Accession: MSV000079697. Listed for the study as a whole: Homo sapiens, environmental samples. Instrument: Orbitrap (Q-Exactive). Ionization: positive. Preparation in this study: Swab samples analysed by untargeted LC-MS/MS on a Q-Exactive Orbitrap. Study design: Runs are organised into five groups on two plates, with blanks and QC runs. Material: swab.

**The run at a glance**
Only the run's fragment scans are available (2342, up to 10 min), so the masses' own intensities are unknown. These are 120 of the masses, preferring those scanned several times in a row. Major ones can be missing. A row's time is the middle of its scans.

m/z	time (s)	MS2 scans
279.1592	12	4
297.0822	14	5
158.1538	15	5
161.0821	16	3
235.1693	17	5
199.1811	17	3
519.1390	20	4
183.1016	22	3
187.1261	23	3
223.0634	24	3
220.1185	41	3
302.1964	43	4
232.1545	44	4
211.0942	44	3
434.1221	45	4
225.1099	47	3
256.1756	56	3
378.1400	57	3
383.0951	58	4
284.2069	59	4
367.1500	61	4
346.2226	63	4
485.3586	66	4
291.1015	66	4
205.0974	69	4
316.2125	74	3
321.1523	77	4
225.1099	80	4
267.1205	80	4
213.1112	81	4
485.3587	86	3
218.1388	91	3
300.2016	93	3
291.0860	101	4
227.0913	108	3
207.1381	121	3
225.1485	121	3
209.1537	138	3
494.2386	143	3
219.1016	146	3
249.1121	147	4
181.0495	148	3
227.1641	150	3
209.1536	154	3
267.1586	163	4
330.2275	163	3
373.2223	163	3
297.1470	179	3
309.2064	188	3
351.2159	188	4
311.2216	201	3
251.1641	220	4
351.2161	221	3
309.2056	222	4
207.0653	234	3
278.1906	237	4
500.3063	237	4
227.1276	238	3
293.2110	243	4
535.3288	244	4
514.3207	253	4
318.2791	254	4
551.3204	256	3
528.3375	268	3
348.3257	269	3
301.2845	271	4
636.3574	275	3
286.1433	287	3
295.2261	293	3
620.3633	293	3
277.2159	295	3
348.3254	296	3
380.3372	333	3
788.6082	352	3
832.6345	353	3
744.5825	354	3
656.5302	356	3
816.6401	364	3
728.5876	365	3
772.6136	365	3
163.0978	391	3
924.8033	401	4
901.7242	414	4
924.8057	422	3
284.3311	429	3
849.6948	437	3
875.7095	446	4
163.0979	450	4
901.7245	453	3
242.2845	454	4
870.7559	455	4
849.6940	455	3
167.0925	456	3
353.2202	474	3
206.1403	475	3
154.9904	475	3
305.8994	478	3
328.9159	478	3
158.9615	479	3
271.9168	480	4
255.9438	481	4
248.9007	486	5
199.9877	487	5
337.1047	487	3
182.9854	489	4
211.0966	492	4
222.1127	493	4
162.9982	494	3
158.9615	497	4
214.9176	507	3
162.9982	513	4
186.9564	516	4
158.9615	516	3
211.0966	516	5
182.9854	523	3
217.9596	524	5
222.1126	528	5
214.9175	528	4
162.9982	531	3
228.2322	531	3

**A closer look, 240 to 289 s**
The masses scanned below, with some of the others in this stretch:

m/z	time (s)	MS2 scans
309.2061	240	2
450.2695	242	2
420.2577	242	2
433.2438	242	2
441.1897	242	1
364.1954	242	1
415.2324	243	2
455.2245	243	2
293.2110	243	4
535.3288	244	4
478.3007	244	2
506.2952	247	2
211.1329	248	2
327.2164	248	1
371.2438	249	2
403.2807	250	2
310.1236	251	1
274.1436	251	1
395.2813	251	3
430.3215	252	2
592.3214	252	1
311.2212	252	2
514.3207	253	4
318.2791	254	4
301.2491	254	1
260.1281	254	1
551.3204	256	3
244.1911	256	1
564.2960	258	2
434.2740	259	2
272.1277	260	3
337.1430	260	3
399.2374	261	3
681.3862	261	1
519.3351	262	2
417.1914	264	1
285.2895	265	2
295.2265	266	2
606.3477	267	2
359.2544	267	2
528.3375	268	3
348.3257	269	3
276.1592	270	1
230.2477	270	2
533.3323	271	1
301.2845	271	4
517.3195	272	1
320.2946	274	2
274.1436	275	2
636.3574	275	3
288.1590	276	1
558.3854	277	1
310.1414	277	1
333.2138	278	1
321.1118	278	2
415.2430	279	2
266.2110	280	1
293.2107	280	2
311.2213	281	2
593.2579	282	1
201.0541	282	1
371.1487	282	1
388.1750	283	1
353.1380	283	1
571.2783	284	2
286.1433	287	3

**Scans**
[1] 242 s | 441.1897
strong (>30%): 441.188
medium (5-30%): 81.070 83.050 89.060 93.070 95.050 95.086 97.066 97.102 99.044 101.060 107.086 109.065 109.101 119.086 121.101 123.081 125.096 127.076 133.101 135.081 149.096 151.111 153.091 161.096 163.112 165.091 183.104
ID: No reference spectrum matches. Ranked ion formulas (unconfirmed): C25H29O7+, score 0.76; C18H34O10P+, score 0.10. If C25H29O7+: assigned product ions: 165.091 C10H13O2+, 163.112 C11H15O+, 161.096 C11H13O+, 153.091 C9H13O2+, 151.111 C10H15O+, 149.096 C10H13O+, 135.081 C9H11O+, 127.076 C7H11O2+, 125.096 C8H13O+, 123.081 C8H11O+, 121.101 C9H13+, 119.086 C9H11+, 109.101 C8H13+, 109.065 C7H9O+, 107.086 C8H11+, 101.060 C5H9O2+, 99.044 C5H7O2+, 97.102 C7H13+, 95.086 C7H11+, 95.050 C6H7O+, 93.070 C7H9+, 83.050 C5H7O+, 81.070 C6H9+.

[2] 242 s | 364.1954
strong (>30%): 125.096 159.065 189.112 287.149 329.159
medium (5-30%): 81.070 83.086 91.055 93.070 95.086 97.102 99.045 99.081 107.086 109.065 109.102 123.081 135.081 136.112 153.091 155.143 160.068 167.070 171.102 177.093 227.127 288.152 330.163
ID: Tentative composition C16H30NO8+.
Fragment ions:
- m/z 81.070 C6H9+
- m/z 83.086 C6H11+
- m/z 91.055 C7H7+
- m/z 93.070 C7H9+
- m/z 95.086 C7H11+
- m/z 97.102 C7H13+
- m/z 99.045 C5H7O2+
- m/z 99.081 C6H11O+
- m/z 107.086 C8H11+
- m/z 109.065 C7H9O+
- m/z 109.102 C8H13+
- m/z 123.081 C8H11O+
- m/z 125.096 C8H13O+
- m/z 135.081 C9H11O+
- m/z 153.091 C9H13O2+
- m/z 155.143 C10H19O+
- m/z 159.065 C7H11O4+
- m/z 167.070 C9H11O3+
- m/z 171.102 C9H15O3+
- m/z 189.112 C9H17O4+
- m/z 227.127 C12H19O4+
- m/z 287.149 C14H23O6+
- m/z 329.159 C16H25O7+

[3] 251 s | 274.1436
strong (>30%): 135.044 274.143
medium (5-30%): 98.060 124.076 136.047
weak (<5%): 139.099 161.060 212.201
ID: Tentatively Piperamide-C5:1, O=C(C=CCCc1ccc2c(c1)OCO2)N1CCCC1 (C16H19NO3, [M+H]+).
Fragment ions:
- m/z 98.060 C5H8NO+
- m/z 124.076 C7H10NO+
- m/z 135.044 C8H7O2+
- m/z 161.060 C10H9O2+
- m/z 274.143 C16H20NO3+ (precursor)
Chance of each structure for C16H19NO3 [M+H]+:
- Piperamide-C5:1, O=C(C=CCCc1ccc2c(c1)OCO2)N1CCCC1, p=69%
- something else, p=31%

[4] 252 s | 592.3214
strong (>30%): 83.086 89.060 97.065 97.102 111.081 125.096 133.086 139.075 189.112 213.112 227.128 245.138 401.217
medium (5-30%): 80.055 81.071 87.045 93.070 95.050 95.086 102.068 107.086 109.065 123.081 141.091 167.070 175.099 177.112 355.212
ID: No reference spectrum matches. No formula scored well. Low-mass fragments fit 125.096 C8H13O+, 123.081 C8H11O+, 111.081 C7H11O+, 109.065 C7H9O+, 107.086 C8H11+, 97.102 C7H13+, 97.065 C6H9O+, 95.086 C7H11+, 95.050 C6H7O+, 93.070 C7H9+, 89.060 C4H9O2+, 87.045 C4H7O2+, 83.086 C6H11+, 81.071 C6H9+.

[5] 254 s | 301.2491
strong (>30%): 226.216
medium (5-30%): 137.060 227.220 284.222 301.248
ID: Likely formula C16H32N2O3 ([M+H]+, ion C16H33N2O3+).
Fragment ions:
- m/z 137.060 C8H9O2+
- m/z 226.216 C14H28NO+
- m/z 284.222 C16H30NO3+
- m/z 301.248 C16H33N2O3+ (precursor)
Chance of each structure for C16H32N2O3 [M+H]+:
- 2-[2-(dodecanoylamino)ethylamino]acetic acid, CCCCCCCCCCCC(=O)NCCNCC(=O)O, p=15%
- something else, p=85%

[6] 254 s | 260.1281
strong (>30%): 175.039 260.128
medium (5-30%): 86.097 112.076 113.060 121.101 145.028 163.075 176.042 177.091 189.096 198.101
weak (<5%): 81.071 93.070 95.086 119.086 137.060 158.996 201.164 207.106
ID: Composition C15H18NO3+; not identified further.
Fragment ions:
- m/z 81.071 C6H9+
- m/z 86.097 C5H12N+
- m/z 93.070 C7H9+
- m/z 95.086 C7H11+
- m/z 112.076 C6H10NO+
- m/z 113.060 C6H9O2+
- m/z 119.086 C9H11+
- m/z 121.101 C9H13+
- m/z 137.060 C8H9O2+
- m/z 145.028 C9H5O2+
- m/z 163.075 C10H11O2+
- m/z 175.039 C10H7O3+
- m/z 177.091 C11H13O2+
- m/z 260.128 C15H18NO3+ (precursor)

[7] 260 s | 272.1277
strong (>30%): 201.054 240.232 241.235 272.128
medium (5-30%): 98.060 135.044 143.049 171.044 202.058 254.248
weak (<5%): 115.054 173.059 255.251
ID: Composition C16H18NO3+; not identified further. A better scan would help confirm this.

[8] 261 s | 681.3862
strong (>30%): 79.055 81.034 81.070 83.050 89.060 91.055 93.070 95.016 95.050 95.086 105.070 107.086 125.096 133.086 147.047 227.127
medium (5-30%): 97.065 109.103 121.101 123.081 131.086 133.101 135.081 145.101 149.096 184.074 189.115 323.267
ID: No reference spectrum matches. No formula scored well. Low-mass fragments fit 145.101 C11H13+, 135.081 C9H11O+, 131.086 C10H11+, 123.081 C8H11O+, 121.101 C9H13+, 107.086 C8H11+, 105.070 C8H9+, 97.065 C6H9O+, 95.086 C7H11+, 95.050 C6H7O+, 93.070 C7H9+, 91.055 C7H7+, 89.060 C4H9O2+, 83.050 C5H7O+, 81.070 C6H9+, 81.034 C5H5O+, 79.055 C6H7+.

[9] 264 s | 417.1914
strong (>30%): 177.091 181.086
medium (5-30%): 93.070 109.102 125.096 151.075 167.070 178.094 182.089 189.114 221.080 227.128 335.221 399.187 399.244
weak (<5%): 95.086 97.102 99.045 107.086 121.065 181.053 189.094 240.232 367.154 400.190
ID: Likely formula C23H28O7 ([M+H]+, ion C23H29O7+).
Fragment ions:
- m/z 93.070 C7H9+
- m/z 95.086 C7H11+
- m/z 97.102 C7H13+
- m/z 99.045 C5H7O2+
- m/z 107.086 C8H11+
- m/z 109.102 C8H13+
- m/z 121.065 C8H9O+
- m/z 125.096 C8H13O+
- m/z 151.075 C9H11O2+
- m/z 167.070 C9H11O3+
- m/z 177.091 C11H13O2+
- m/z 181.086 C10H13O3+
- m/z 221.080 C12H13O4+
- m/z 227.128 C12H19O4+
- m/z 367.154 C22H23O5+
Chance of each structure for C23H28O7 [M+H]+:
- COc1ccc(CC2COC(=O)C2Cc2cc(OC)c(OC)c(OC)c2)cc1OC, p=21%
- Epimagnolin A, COc1ccc(C2OCC3C(c4cc(OC)c(OC)c(OC)c4)OCC23)cc1OC, p=7%
- something else, p=72%

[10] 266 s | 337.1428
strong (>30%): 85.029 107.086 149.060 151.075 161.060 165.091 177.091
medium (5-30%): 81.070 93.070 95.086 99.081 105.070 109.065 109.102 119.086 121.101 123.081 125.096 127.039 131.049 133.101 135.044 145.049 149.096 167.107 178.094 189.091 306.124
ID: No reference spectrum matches. Ranked ion formulas (unconfirmed): C21H21O4+, score 0.86. Top candidate: [M+H]+ of C21H20O4. If C21H21O4+: peaks explained: 189.091 C12H13O2+, 177.091 C11H13O2+, 167.107 C10H15O2+, 165.091 C10H13O2+, 161.060 C10H9O2+, 151.075 C9H11O2+, 149.096 C10H13O+, 149.060 C9H9O2+, 145.049 C6H9O4+, 135.044 C8H7O2+, 131.049 C9H7O+, 127.039 C6H7O3+, 125.096 C8H13O+, 123.081 C8H11O+, 121.101 C9H13+, 119.086 C9H11+, 109.102 C8H13+, 109.065 C7H9O+, 107.086 C8H11+, 105.070 C8H9+, 99.081 C6H11O+, 95.086 C7H11+, 93.070 C7H9+, 85.029 C4H5O2+, 81.070 C6H9+.

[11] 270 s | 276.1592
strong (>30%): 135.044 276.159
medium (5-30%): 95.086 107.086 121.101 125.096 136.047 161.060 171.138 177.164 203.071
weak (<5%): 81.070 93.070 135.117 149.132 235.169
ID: Composition C16H22NO3+; not identified further.
Fragment ions:
- m/z 81.070 C6H9+
- m/z 93.070 C7H9+
- m/z 95.086 C7H11+
- m/z 107.086 C8H11+
- m/z 121.101 C9H13+
- m/z 125.096 C8H13O+
- m/z 135.044 C8H7O2+
- m/z 135.117 C10H15+
- m/z 149.132 C11H17+
- m/z 161.060 C10H9O2+
- m/z 171.138 C10H19O2+
- m/z 177.164 C13H21+
- m/z 203.071 C12H11O3+
- m/z 276.159 C16H22NO3+ (precursor)

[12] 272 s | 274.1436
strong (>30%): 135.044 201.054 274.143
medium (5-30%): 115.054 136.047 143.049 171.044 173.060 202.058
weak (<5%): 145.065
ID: [M+H]+ of Piperlonguminine (C16H19NO3); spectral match. CC(C)CNC(=O)C=CC=Cc1ccc2c(c1)OCO2.
Fragment ions:
- m/z 115.054 C9H7+
- m/z 135.044 C8H7O2+
- m/z 143.049 C10H7O+
- m/z 145.065 C10H9O+
- m/z 171.044 C11H7O2+
- m/z 173.060 C11H9O2+
- m/z 201.054 C12H9O3+
- m/z 274.143 C16H20NO3+ (precursor)

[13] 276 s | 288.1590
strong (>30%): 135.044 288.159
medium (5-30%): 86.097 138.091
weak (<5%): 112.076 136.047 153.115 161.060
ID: [M+H]+ of Piperanine (C17H21NO3); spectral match. O=C(C=CCCc1ccc2c(c1)OCO2)N1CCCCC1.
Fragment ions:
- m/z 86.097 C5H12N+
- m/z 112.076 C6H10NO+
- m/z 135.044 C8H7O2+ methylenedioxybenzyl or methoxybenzoyl
- m/z 138.091 C8H12NO+
- m/z 161.060 C10H9O2+
- m/z 288.159 C17H22NO3+ (precursor)

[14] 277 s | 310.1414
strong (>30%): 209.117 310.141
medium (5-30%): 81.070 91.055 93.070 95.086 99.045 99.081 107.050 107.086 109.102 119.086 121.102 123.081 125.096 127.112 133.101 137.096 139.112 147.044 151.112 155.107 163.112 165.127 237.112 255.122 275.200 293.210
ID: Appears at about the same time as scan 13, and together they fit one molecule, C17H21NO3, as [M+H]+ there and [M+Na]+ here. The ion is then C17H21NNaO3+.
Fragment ions:
- m/z 81.070 C6H9+
- m/z 91.055 C7H7+
- m/z 93.070 C7H9+
- m/z 95.086 C7H11+
- m/z 99.045 C5H7O2+
- m/z 99.081 C6H11O+
- m/z 107.050 C7H7O+
- m/z 107.086 C8H11+
- m/z 109.102 C8H13+
- m/z 119.086 C9H11+
- m/z 121.102 C9H13+
- m/z 123.081 C8H11O+
- m/z 125.096 C8H13O+
- m/z 127.112 C8H15O+
- m/z 137.096 C9H13O+
- m/z 139.112 C9H15O+
- m/z 147.044 C9H7O2+
- m/z 151.112 C10H15O+
- m/z 155.107 C9H15O2+
- m/z 163.112 C11H15O+
- m/z 165.127 C11H17O+
- m/z 209.117 C12H17O3+
- m/z 237.112 C14H16NNaO+•
- m/z 255.122 C14H18NNaO2+•
- m/z 310.141 C17H21NNaO3+ (precursor)

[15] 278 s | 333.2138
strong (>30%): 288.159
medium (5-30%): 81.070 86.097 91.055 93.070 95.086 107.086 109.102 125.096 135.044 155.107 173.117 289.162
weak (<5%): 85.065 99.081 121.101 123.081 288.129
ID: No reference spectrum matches. No formula scored well. Low-mass fragments fit 109.102 C8H13+, 107.086 C8H11+, 95.086 C7H11+, 93.070 C7H9+, 91.055 C7H7+, 86.097 C5H12N+, 81.070 C6H9+.

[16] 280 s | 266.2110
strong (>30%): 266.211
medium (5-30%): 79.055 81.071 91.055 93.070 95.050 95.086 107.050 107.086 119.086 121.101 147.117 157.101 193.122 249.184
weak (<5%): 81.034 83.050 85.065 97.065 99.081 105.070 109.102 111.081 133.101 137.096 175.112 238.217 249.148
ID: Composition C16H28NO2+; not identified further.
Fragment ions:
- m/z 79.055 C6H7+
- m/z 81.034 C5H5O+
- m/z 81.071 C6H9+
- m/z 83.050 C5H7O+
- m/z 85.065 C5H9O+
- m/z 91.055 C7H7+
- m/z 93.070 C7H9+
- m/z 95.050 C6H7O+
- m/z 95.086 C7H11+
- m/z 97.065 C6H9O+
- m/z 99.081 C6H11O+
- m/z 105.070 C8H9+
- m/z 107.050 C7H7O+
- m/z 107.086 C8H11+
- m/z 109.102 C8H13+
- m/z 111.081 C7H11O+
- m/z 119.086 C9H11+
- m/z 121.101 C9H13+
- m/z 137.096 C9H13O+
- m/z 147.117 C11H15+
- m/z 193.122 C12H17O2+
- m/z 238.217 C15H28NO+
- m/z 249.184 C16H25O2+
- m/z 266.211 C16H28NO2+ (precursor)

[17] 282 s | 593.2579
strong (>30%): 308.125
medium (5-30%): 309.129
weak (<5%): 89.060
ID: Tentative composition C34H38N2NaO6+.
Fragment ions:
- m/z 308.125 C17H19NNaO3+

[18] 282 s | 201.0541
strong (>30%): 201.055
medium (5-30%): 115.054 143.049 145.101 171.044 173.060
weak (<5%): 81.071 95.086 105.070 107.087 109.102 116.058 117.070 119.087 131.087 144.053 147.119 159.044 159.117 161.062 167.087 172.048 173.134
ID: Composition C12H9O3+; not identified further.
Fragment ions:
- m/z 115.054 C9H7+
- m/z 117.070 C9H9+
- m/z 143.049 C10H7O+
- m/z 159.044 C10H7O2+
- m/z 171.044 C11H7O2+
- m/z 173.060 C11H9O2+
- m/z 201.055 C12H9O3+ (precursor)

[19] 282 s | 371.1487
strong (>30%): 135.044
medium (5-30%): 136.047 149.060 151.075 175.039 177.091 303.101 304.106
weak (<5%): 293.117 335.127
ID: Tentatively Kusunokinin, COc1ccc(CC2COC(=O)C2Cc2ccc3c(c2)OCO3)cc1OC (C21H22O6, [M+H]+).
Fragment ions:
- m/z 135.044 C8H7O2+
- m/z 149.060 C9H9O2+
- m/z 151.075 C9H11O2+
- m/z 175.039 C10H7O3+
- m/z 177.091 C11H13O2+
- m/z 293.117 C19H17O3+
- m/z 303.101 C20H15O3+
- m/z 335.127 C21H19O4+
Chance of each structure for C21H22O6 [M+H]+:
- Kusunokinin, COc1ccc(CC2COC(=O)C2Cc2ccc3c(c2)OCO3)cc1OC, p=67%
- COc1ccc(CC2COC(=O)C2Cc2cccc3c2OCO3)cc1OC, p=4%
- something else, p=29%

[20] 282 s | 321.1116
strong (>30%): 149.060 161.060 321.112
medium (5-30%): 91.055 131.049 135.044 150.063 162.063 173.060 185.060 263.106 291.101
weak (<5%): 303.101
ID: Composition C20H17O4+; not identified further.
Fragment ions:
- m/z 91.055 C7H7+
- m/z 131.049 C9H7O+
- m/z 135.044 C8H7O2+
- m/z 149.060 C9H9O2+
- m/z 161.060 C10H9O2+
- m/z 173.060 C11H9O2+
- m/z 185.060 C12H9O2+
- m/z 263.106 C18H15O2+
- m/z 291.101 C19H15O3+
- m/z 303.101 C20H15O3+
- m/z 321.112 C20H17O4+ (precursor)

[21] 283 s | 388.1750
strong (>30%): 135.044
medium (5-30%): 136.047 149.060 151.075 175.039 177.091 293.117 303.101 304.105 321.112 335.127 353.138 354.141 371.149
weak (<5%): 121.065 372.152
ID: Comes out with scan 19, and together they fit one molecule, C21H22O6, as [M+H]+ there and [M+NH4]+ here. Tentatively Kusunokinin, COc1ccc(CC2COC(=O)C2Cc2ccc3c(c2)OCO3)cc1OC (C21H22O6, [M+NH4]+). Class: Furanoid lignans.
Fragment ions:
- m/z 121.065 C8H9O+
- m/z 135.044 C8H7O2+
- m/z 149.060 C9H9O2+
- m/z 151.075 C9H11O2+
- m/z 175.039 C10H7O3+
- m/z 177.091 C11H13O2+
- m/z 293.117 C19H17O3+
- m/z 303.101 C20H15O3+
- m/z 321.112 C20H17O4+
- m/z 335.127 C21H19O4+
- m/z 353.138 C21H21O5+
- m/z 371.149 C21H23O6+
Chance of each structure for C21H22O6 [M+NH4]+:
- Kusunokinin, COc1ccc(CC2COC(=O)C2Cc2ccc3c(c2)OCO3)cc1OC, p=52%
- something else, p=48%

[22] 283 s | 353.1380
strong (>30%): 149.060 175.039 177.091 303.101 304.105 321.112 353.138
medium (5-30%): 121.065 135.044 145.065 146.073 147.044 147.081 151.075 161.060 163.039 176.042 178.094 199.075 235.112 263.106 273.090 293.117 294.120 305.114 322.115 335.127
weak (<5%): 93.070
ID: Appears at about the same time as scan 19, and together they fit one molecule, C21H22O6, as [M+H]+ there and [M+H-H2O]+ here. The ion is then C21H21O5+.
Fragment ions:
- m/z 121.065 C8H9O+
- m/z 135.044 C8H7O2+
- m/z 145.065 C10H9O+
- m/z 147.044 C9H7O2+
- m/z 147.081 C10H11O+
- m/z 149.060 C9H9O2+
- m/z 151.075 C9H11O2+
- m/z 161.060 C10H9O2+
- m/z 163.039 C9H7O3+
- m/z 175.039 C10H7O3+
- m/z 177.091 C11H13O2+
- m/z 199.075 C13H11O2+
- m/z 235.112 C17H15O+
- m/z 263.106 C18H15O2+
- m/z 273.090 C19H13O2+
- m/z 293.117 C19H17O3+
- m/z 303.101 C20H15O3+
- m/z 321.112 C20H17O4+
- m/z 335.127 C21H19O4+
- m/z 353.138 C21H21O5+ (precursor)

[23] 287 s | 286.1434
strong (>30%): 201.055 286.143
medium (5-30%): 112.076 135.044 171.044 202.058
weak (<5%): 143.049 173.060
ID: C17H19NO3, seen as [M+H]+. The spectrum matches Piperine, C(C=CC(=O)N1CCCCC1)=Cc1ccc2c(c1)OCO2 (MSI level 2).
Fragment ions:
- m/z 112.076 C6H10NO+
- m/z 135.044 C8H7O2+
- m/z 143.049 C10H7O+
- m/z 171.044 C11H7O2+
- m/z 173.060 C11H9O2+
- m/z 201.055 C12H9O3+
- m/z 286.143 C17H20NO3+ (precursor)

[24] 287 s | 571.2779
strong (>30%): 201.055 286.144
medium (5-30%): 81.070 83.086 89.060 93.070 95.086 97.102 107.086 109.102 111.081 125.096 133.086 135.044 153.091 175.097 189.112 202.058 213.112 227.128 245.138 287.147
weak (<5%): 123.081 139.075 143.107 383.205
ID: Elutes with scan 23, and together they fit one molecule, C17H19NO3, as [M+H]+ there and [2M+H]+ here. Without that clue: Possibly a dimer of the ion at 286.144. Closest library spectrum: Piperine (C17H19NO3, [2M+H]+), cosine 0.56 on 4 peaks; too weak to name it. No formula scored well. Low-mass fragments fit 111.081 C7H11O+, 109.102 C8H13+, 107.086 C8H11+, 97.102 C7H13+, 95.086 C7H11+, 93.070 C7H9+, 89.060 C4H9O2+, 83.086 C6H11+, 81.070 C6H9+.

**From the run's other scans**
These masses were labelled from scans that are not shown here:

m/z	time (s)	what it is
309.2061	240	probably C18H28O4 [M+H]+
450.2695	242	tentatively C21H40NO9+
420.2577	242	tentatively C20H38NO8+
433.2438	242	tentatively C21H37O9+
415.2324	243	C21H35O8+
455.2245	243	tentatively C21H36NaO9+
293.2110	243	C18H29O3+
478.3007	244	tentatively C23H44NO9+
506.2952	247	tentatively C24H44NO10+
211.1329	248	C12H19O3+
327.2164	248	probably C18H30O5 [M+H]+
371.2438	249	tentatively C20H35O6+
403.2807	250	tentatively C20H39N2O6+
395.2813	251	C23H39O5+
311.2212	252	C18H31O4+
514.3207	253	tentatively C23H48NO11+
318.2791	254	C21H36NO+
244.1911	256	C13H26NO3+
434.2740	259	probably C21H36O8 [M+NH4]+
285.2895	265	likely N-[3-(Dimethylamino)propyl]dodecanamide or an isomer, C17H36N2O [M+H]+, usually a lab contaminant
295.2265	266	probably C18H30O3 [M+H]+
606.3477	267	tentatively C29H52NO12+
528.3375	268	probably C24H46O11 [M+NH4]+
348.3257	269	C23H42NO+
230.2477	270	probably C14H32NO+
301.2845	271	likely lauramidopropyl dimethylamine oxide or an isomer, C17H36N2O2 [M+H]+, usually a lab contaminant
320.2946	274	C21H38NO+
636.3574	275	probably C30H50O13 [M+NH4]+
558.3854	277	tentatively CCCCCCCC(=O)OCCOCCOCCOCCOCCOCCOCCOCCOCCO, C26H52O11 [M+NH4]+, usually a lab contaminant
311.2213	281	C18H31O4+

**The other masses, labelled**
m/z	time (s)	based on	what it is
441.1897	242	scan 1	not assigned
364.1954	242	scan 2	tentatively C16H30NO8+
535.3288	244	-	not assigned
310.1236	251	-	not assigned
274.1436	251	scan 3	tentatively Piperamide-C5:1, C16H19NO3 [M+H]+
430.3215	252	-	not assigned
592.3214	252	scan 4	not assigned
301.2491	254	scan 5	probably C16H32N2O3 [M+H]+
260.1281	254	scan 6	C15H18NO3+
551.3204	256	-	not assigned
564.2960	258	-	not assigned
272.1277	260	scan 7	probably C16H18NO3+
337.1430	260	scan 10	not assigned
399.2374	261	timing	probably [M+H-H2O]+ of the molecule that gives 434.2740 (C21H36O8)
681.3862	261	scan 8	not assigned
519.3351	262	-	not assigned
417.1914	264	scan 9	probably C23H28O7 [M+H]+
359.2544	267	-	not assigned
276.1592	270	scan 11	C16H22NO3+
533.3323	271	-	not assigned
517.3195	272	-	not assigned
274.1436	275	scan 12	putatively Piperlonguminine, C16H19NO3 [M+H]+
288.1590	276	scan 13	putatively Piperanine, C17H21NO3 [M+H]+
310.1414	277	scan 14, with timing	probably [M+Na]+ of the molecule that gives 288.1590 (putatively Piperanine)
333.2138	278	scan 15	not assigned
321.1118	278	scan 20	C20H17O4+
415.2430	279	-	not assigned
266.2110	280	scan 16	C16H28NO2+
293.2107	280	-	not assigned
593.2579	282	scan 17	tentatively C34H38N2NaO6+
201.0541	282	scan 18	C12H9O3+
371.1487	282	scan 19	tentatively Kusunokinin, C21H22O6 [M+H]+
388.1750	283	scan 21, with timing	probably [M+NH4]+ of the molecule that gives 371.1487 (tentatively Kusunokinin)
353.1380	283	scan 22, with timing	probably [M+H-H2O]+ of the molecule that gives 371.1487 (tentatively Kusunokinin)
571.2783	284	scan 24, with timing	probably [2M+H]+ of the molecule that gives 286.1433 (putatively Piperine)
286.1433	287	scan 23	putatively Piperine, C17H19NO3 [M+H]+

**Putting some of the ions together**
- At 259 s, 2 masses probably come from one molecule, C21H36O8: 434.2740 [M+NH4]+ and 399.2374 [M+H-H2O]+.
- At 276 s, 2 masses probably come from one molecule, putatively Piperanine (C17H21NO3): 288.1590 [M+H]+ and 310.1414 [M+Na]+.
- At 282 s, 3 masses probably come from one molecule, tentatively Kusunokinin (C21H22O6): 371.1487 [M+H]+, 388.1750 [M+NH4]+ and 353.1380 [M+H-H2O]+.
- At 287 s, 2 masses probably come from one molecule, putatively Piperine (C17H19NO3): 286.1433 [M+H]+ and 571.2783 [2M+H]+.